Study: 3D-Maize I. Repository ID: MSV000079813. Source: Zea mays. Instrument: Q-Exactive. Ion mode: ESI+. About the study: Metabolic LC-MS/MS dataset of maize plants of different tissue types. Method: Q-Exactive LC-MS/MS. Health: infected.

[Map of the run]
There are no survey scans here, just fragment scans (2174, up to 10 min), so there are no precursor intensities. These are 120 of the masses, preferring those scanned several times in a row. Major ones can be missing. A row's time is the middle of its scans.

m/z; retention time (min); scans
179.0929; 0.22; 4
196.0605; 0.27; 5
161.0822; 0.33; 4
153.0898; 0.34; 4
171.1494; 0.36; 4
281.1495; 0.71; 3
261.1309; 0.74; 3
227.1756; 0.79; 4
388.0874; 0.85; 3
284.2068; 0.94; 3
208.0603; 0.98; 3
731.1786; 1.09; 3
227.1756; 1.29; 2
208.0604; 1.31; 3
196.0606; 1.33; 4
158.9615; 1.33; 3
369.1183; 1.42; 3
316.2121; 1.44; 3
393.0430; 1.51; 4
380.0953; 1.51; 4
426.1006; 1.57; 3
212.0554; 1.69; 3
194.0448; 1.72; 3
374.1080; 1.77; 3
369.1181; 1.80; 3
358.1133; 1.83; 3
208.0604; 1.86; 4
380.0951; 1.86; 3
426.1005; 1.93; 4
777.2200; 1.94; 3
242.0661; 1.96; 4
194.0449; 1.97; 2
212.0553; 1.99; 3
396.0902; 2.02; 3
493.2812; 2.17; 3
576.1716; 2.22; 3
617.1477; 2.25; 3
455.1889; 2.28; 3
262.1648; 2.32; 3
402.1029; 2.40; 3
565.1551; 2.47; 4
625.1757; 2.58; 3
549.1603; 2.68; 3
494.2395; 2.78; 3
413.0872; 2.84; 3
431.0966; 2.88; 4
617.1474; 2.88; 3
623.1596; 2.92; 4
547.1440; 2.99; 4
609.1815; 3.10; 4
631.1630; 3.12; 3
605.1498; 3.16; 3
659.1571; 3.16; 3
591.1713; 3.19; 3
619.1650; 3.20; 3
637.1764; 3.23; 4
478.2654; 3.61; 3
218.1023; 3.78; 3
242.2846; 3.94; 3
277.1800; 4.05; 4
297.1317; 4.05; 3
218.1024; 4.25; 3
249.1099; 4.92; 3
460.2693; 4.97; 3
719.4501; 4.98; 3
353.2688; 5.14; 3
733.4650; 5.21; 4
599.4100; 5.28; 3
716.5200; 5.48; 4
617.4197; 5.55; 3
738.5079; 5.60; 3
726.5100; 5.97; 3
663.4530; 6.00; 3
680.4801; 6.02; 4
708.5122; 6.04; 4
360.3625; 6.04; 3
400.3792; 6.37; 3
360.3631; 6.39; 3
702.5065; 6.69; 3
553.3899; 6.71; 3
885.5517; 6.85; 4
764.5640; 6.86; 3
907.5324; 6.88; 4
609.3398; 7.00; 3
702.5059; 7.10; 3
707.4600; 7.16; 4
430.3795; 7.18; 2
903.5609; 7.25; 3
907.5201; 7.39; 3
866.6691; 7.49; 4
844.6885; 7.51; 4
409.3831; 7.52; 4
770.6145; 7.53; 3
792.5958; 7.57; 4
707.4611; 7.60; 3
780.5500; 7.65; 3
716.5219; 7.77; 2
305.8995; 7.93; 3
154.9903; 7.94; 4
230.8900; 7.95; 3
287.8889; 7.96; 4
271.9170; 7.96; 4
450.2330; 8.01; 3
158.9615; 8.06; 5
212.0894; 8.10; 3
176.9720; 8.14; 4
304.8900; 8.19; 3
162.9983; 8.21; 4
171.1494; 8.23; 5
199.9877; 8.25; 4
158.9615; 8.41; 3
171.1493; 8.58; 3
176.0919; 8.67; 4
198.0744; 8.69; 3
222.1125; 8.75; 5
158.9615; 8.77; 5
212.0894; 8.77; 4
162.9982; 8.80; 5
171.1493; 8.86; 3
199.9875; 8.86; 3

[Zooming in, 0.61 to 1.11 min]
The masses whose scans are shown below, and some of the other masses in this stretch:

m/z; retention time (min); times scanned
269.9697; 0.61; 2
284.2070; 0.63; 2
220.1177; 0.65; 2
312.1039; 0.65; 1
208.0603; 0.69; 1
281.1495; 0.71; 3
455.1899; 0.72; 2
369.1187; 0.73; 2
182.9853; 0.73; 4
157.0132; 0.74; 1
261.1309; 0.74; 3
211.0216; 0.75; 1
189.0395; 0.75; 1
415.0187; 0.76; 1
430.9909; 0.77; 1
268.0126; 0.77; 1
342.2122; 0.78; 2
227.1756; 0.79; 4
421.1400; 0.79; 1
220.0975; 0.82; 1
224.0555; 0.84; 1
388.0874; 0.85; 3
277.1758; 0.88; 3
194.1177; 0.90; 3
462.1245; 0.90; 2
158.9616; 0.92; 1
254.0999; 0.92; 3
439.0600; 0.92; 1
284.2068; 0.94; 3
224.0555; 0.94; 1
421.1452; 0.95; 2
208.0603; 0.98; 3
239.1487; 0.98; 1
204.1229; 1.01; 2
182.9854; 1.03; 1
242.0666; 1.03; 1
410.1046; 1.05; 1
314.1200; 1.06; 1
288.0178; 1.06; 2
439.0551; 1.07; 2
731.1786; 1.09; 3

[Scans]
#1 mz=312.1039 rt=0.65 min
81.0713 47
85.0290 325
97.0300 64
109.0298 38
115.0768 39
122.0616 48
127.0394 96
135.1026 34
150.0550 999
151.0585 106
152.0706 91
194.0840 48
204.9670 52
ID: Fragments with one fitting formula: 127.0394 C6H7O3+, 85.0290 C4H5O2+. Candidate ion formulas, none certain: C18H15FNO3+, score 0.17.

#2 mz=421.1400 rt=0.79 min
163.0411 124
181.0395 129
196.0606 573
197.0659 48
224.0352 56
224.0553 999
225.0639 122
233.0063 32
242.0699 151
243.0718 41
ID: No confident match or formula.

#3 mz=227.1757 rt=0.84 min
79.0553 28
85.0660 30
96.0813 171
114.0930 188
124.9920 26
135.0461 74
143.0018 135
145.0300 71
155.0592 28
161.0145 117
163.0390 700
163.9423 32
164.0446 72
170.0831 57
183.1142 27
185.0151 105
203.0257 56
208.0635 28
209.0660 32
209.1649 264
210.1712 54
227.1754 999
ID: Tentative composition C12H23N2O2+.

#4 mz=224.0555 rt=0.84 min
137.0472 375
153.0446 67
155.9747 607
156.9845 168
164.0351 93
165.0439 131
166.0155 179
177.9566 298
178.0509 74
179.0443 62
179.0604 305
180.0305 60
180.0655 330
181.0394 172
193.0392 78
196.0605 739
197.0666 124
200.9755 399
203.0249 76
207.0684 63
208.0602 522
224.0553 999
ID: Ion formula C10H10NO5+; adduct and structure open. This scan alone may not settle the call.

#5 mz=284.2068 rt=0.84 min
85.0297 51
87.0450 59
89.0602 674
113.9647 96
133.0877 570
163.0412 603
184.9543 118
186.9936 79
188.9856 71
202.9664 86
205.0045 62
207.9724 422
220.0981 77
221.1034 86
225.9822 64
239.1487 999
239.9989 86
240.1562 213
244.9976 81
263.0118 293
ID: Ion formula C12H30NO6+; adduct and structure open. This scan alone may not settle the call.

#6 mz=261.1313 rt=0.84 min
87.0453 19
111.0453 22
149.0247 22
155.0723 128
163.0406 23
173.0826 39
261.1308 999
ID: Tentative composition C10H22NaO6+. Another ion of the same compound would help confirm this.

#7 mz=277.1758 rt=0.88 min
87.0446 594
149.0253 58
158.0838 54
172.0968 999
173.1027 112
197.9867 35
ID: Tentative composition C12H25N2O5+.
Fragment ions: m/z 87.0446 C4H7O2+; m/z 172.0968 C8H14NO3+

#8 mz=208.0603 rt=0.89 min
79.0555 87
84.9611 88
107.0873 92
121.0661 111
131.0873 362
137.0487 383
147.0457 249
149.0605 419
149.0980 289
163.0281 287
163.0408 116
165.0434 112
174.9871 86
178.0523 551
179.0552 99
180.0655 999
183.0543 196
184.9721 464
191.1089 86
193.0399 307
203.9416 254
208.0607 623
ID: Tentative composition C10H10NO4+.

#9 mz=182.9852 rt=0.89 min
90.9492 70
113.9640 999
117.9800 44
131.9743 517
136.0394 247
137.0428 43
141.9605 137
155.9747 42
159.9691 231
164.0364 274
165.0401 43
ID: Likely inorganic or metal-containing ion.

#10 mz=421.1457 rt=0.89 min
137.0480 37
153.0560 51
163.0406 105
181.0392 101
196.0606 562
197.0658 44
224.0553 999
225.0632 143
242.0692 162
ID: [M+NH4]+ of C16H21NO11; probably COc1ccc2c(c1OC)OC(OC1OC(CO)C(O)C(O)C1O)C(=O)N2O or a near isomer. Likely class: Organooxygen compounds.
Fragment ions: m/z 153.0560 C8H9O3+; m/z 196.0606 C9H10NO4+; m/z 224.0553 C10H10NO5+; m/z 225.0632 C10H11NO5+•; m/z 242.0692 C13H10N2O3+•

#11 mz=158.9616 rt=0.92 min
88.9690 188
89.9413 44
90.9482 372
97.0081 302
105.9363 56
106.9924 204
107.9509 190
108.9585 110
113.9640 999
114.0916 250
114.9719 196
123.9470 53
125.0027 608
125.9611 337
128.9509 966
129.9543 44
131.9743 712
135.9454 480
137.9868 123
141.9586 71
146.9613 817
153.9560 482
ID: Likely salt cluster ion.

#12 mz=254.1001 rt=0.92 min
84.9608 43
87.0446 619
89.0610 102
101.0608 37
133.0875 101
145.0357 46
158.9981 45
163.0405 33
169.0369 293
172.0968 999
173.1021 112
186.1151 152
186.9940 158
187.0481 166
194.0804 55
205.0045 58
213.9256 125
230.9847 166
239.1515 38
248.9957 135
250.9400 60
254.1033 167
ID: Ion C10H17NNaO5+, likely [M+Na]+ of C10H17NO5; structure open.
Fragment ions: m/z 87.0446 C4H7O2+; m/z 172.0968 C8H14NO3+ loss of C2H3NaO2; m/z 254.1033 C10H17NNaO5+ (precursor)
Candidates for C10H17NO5 [M+Na]+, with the chance of each: 0.45 2-[acetyl(2-acetyloxyethyl)amino]ethyl acetate, CC(=O)OCCN(CCOC(C)=O)C(C)=O; 0.55 not listed

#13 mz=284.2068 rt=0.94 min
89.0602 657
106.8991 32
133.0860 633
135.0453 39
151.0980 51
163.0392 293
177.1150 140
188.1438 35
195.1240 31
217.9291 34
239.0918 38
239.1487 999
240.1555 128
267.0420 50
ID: [M+NH4]+ of C12H26O6; best candidate, uncertain: 3,6,9,12,15-Pentaoxaheptadecan-1-ol, CCOCCOCCOCCOCCOCCO. Likely class: Organooxygen compounds. This scan alone may not settle the call.
Fragment ions: m/z 89.0602 C4H9O2+; m/z 133.0860 C6H13O3+; m/z 239.1487 C10H23O6+ loss of C2H7N
Candidates for C12H26O6 [M+NH4]+, with the chance of each: 0.50 3,6,9,12,15-Pentaoxaheptadecan-1-ol, CCOCCOCCOCCOCCOCCO; 0.50 not listed

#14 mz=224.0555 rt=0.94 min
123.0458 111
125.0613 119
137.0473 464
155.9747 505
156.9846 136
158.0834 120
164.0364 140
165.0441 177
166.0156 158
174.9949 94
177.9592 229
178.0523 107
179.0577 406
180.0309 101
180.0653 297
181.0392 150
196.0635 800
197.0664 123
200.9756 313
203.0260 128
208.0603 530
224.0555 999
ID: Ion formula C10H10NO5+; adduct and structure open. This scan alone may not settle the call.

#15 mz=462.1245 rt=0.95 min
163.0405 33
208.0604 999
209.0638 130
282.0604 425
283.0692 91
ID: Tentative composition C18H24NO13+.
Fragment ions: m/z 208.0604 C10H10NO4+; m/z 282.0604 C12H12NO7+

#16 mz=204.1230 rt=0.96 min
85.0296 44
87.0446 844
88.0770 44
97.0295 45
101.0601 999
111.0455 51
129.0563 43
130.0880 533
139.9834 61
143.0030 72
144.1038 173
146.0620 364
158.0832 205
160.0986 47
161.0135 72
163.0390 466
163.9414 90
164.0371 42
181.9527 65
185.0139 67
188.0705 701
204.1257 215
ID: Tentative composition C9H18NO4+. Some main peaks are unassigned, so the spectrum may be mixed.

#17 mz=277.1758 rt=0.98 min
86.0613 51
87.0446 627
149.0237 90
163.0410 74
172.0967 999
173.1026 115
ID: Tentative composition C12H25N2O5+.
Fragment ions: m/z 87.0446 C4H7O2+; m/z 149.0237 C8H5O3+; m/z 172.0967 C8H14NO3+

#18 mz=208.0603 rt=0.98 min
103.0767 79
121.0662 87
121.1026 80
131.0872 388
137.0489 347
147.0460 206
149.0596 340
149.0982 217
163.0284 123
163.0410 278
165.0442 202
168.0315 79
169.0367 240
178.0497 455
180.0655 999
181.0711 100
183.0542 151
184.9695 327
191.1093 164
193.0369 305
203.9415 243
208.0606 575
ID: Tentative composition C10H10NO4+.

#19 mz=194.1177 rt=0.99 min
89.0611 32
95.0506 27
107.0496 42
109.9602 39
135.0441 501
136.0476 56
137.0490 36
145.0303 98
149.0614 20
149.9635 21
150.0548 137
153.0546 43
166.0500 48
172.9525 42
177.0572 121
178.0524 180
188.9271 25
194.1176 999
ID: Tentative composition C11H16NO2+.
Fragment ions: m/z 107.0496 C7H7O+ loss of C4H9NO; m/z 135.0441 C8H7O2+ loss of C3H9N; m/z 150.0548 C8H8NO2+ loss of C3H8; m/z 194.1176 C11H16NO2+ (precursor)

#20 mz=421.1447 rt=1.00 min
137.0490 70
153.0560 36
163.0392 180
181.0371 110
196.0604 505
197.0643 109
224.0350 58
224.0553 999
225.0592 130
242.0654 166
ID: [M+NH4]+ of C16H21NO11; probably COc1ccc2c(c1OC)OC(OC1OC(CO)C(O)C(O)C1O)C(=O)N2O or a near isomer. Likely class: Organooxygen compounds.
Fragment ions: m/z 163.0392 C9H7O3+; m/z 181.0371 C8H7NO4+•; m/z 196.0604 C9H10NO4+; m/z 224.0553 C10H10NO5+; m/z 242.0654 C10H12NO6+

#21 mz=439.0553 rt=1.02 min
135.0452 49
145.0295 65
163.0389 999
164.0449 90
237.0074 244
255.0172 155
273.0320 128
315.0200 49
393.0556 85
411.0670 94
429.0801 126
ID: Probably not a sample metabolite as such: calcium adduct ion, CaC17H19O11+.

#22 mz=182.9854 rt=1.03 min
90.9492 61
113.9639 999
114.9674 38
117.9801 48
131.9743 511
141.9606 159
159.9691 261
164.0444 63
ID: Likely inorganic or metal-containing ion.

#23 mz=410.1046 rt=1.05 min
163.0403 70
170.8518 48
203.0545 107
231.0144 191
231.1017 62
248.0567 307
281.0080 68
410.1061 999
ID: Ion C16H21NNaO10+, likely [M+Na]+ of C16H21NO10; structure open. This scan alone may not settle the call.
Fragment ions: m/z 163.0403 C9H7O3+; m/z 203.0545 C8H11O6+; m/z 231.0144 C8H7O8+; m/z 231.1017 C14H15O3+; m/z 248.0567 C12H10NO5+; m/z 410.1061 C16H21NNaO10+ (precursor)
Candidates for C16H21NO10 [M+Na]+, with the chance of each: 0.17 COc1ccc2c(c1OC)OC(OC1OC(CO)C(O)C(O)C1O)C(=O)N2; 0.83 not listed

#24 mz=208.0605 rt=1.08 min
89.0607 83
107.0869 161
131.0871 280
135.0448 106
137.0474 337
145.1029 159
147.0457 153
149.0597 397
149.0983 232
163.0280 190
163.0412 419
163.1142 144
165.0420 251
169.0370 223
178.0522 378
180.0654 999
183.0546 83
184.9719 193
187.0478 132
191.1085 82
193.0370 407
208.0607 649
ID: Tentative composition C10H10NO4+.
Fragment ions: m/z 135.0448 C8H7O2+ loss of C2H3NO2; m/z 137.0474 C7H7NO2+•; m/z 149.0597 C9H9O2+ loss of CHNO2; m/z 165.0420 C8H7NO3+•; m/z 169.0370 C7H7NO4+•; m/z 180.0654 C9H10NO3+ loss of CO; m/z 193.0370 C9H7NO4+•; m/z 208.0607 C10H10NO4+ (precursor)

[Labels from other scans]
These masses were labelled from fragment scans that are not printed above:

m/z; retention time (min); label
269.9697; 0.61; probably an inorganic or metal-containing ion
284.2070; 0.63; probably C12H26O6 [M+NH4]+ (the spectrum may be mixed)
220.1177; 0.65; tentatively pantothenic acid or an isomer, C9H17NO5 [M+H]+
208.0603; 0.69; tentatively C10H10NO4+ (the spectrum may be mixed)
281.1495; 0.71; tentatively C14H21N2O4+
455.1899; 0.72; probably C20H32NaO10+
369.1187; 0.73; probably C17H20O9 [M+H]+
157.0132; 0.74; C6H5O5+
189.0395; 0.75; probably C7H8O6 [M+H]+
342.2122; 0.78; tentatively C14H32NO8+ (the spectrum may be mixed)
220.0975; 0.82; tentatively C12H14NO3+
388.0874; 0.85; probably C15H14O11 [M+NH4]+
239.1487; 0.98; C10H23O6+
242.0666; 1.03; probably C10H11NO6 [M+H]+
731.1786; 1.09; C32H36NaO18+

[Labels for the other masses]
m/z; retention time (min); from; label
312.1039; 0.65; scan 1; unknown
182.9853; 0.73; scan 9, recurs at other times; probably an inorganic or metal-containing ion (perhaps background, or a peak's tail)
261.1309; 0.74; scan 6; tentatively C10H22NaO6+
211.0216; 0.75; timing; probably [M+Na]+ of the molecule that gives 189.0395 (C7H8O6)
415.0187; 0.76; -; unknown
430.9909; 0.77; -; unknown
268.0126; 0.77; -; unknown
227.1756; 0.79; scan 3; tentatively C12H23N2O2+
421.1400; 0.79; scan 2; unknown
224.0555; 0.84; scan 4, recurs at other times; probably C10H10NO5+ (perhaps background, or a peak's tail)
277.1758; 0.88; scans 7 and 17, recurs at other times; tentatively C12H25N2O5+ (perhaps background, or a peak's tail)
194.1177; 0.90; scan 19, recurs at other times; tentatively C11H16NO2+ (perhaps background, or a peak's tail)
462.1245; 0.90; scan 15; tentatively C18H24NO13+
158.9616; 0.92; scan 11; probably a salt cluster ion
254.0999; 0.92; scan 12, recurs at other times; probably C10H17NO5 [M+Na]+ (perhaps background, or a peak's tail)
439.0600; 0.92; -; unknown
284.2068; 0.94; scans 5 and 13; tentatively 3,6,9,12,15-Pentaoxaheptadecan-1-ol, C12H26O6 [M+NH4]+, usually a lab contaminant
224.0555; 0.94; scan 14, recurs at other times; probably C10H10NO5+ (perhaps background, or a peak's tail)
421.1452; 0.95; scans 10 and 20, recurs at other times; likely COc1ccc2c(c1OC)OC(OC1OC(CO)C(O)C(O)C1O)C(=O)N2O or an isomer, C16H21NO11 [M+NH4]+ (perhaps background, or a peak's tail)
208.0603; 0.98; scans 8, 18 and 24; tentatively C10H10NO4+
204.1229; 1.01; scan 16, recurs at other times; tentatively C9H18NO4+ (the spectrum may be mixed) (perhaps background, or a peak's tail)
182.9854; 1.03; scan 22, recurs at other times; probably an inorganic or metal-containing ion (perhaps background, or a peak's tail)
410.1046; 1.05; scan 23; probably C16H21NO10 [M+Na]+
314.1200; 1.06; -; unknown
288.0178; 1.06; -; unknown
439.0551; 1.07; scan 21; probably a calcium adduct ion

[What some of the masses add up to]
- At 0.75 min, 2 masses probably come from one molecule, C7H8O6: 189.0395 [M+H]+ and 211.0216 [M+Na]+.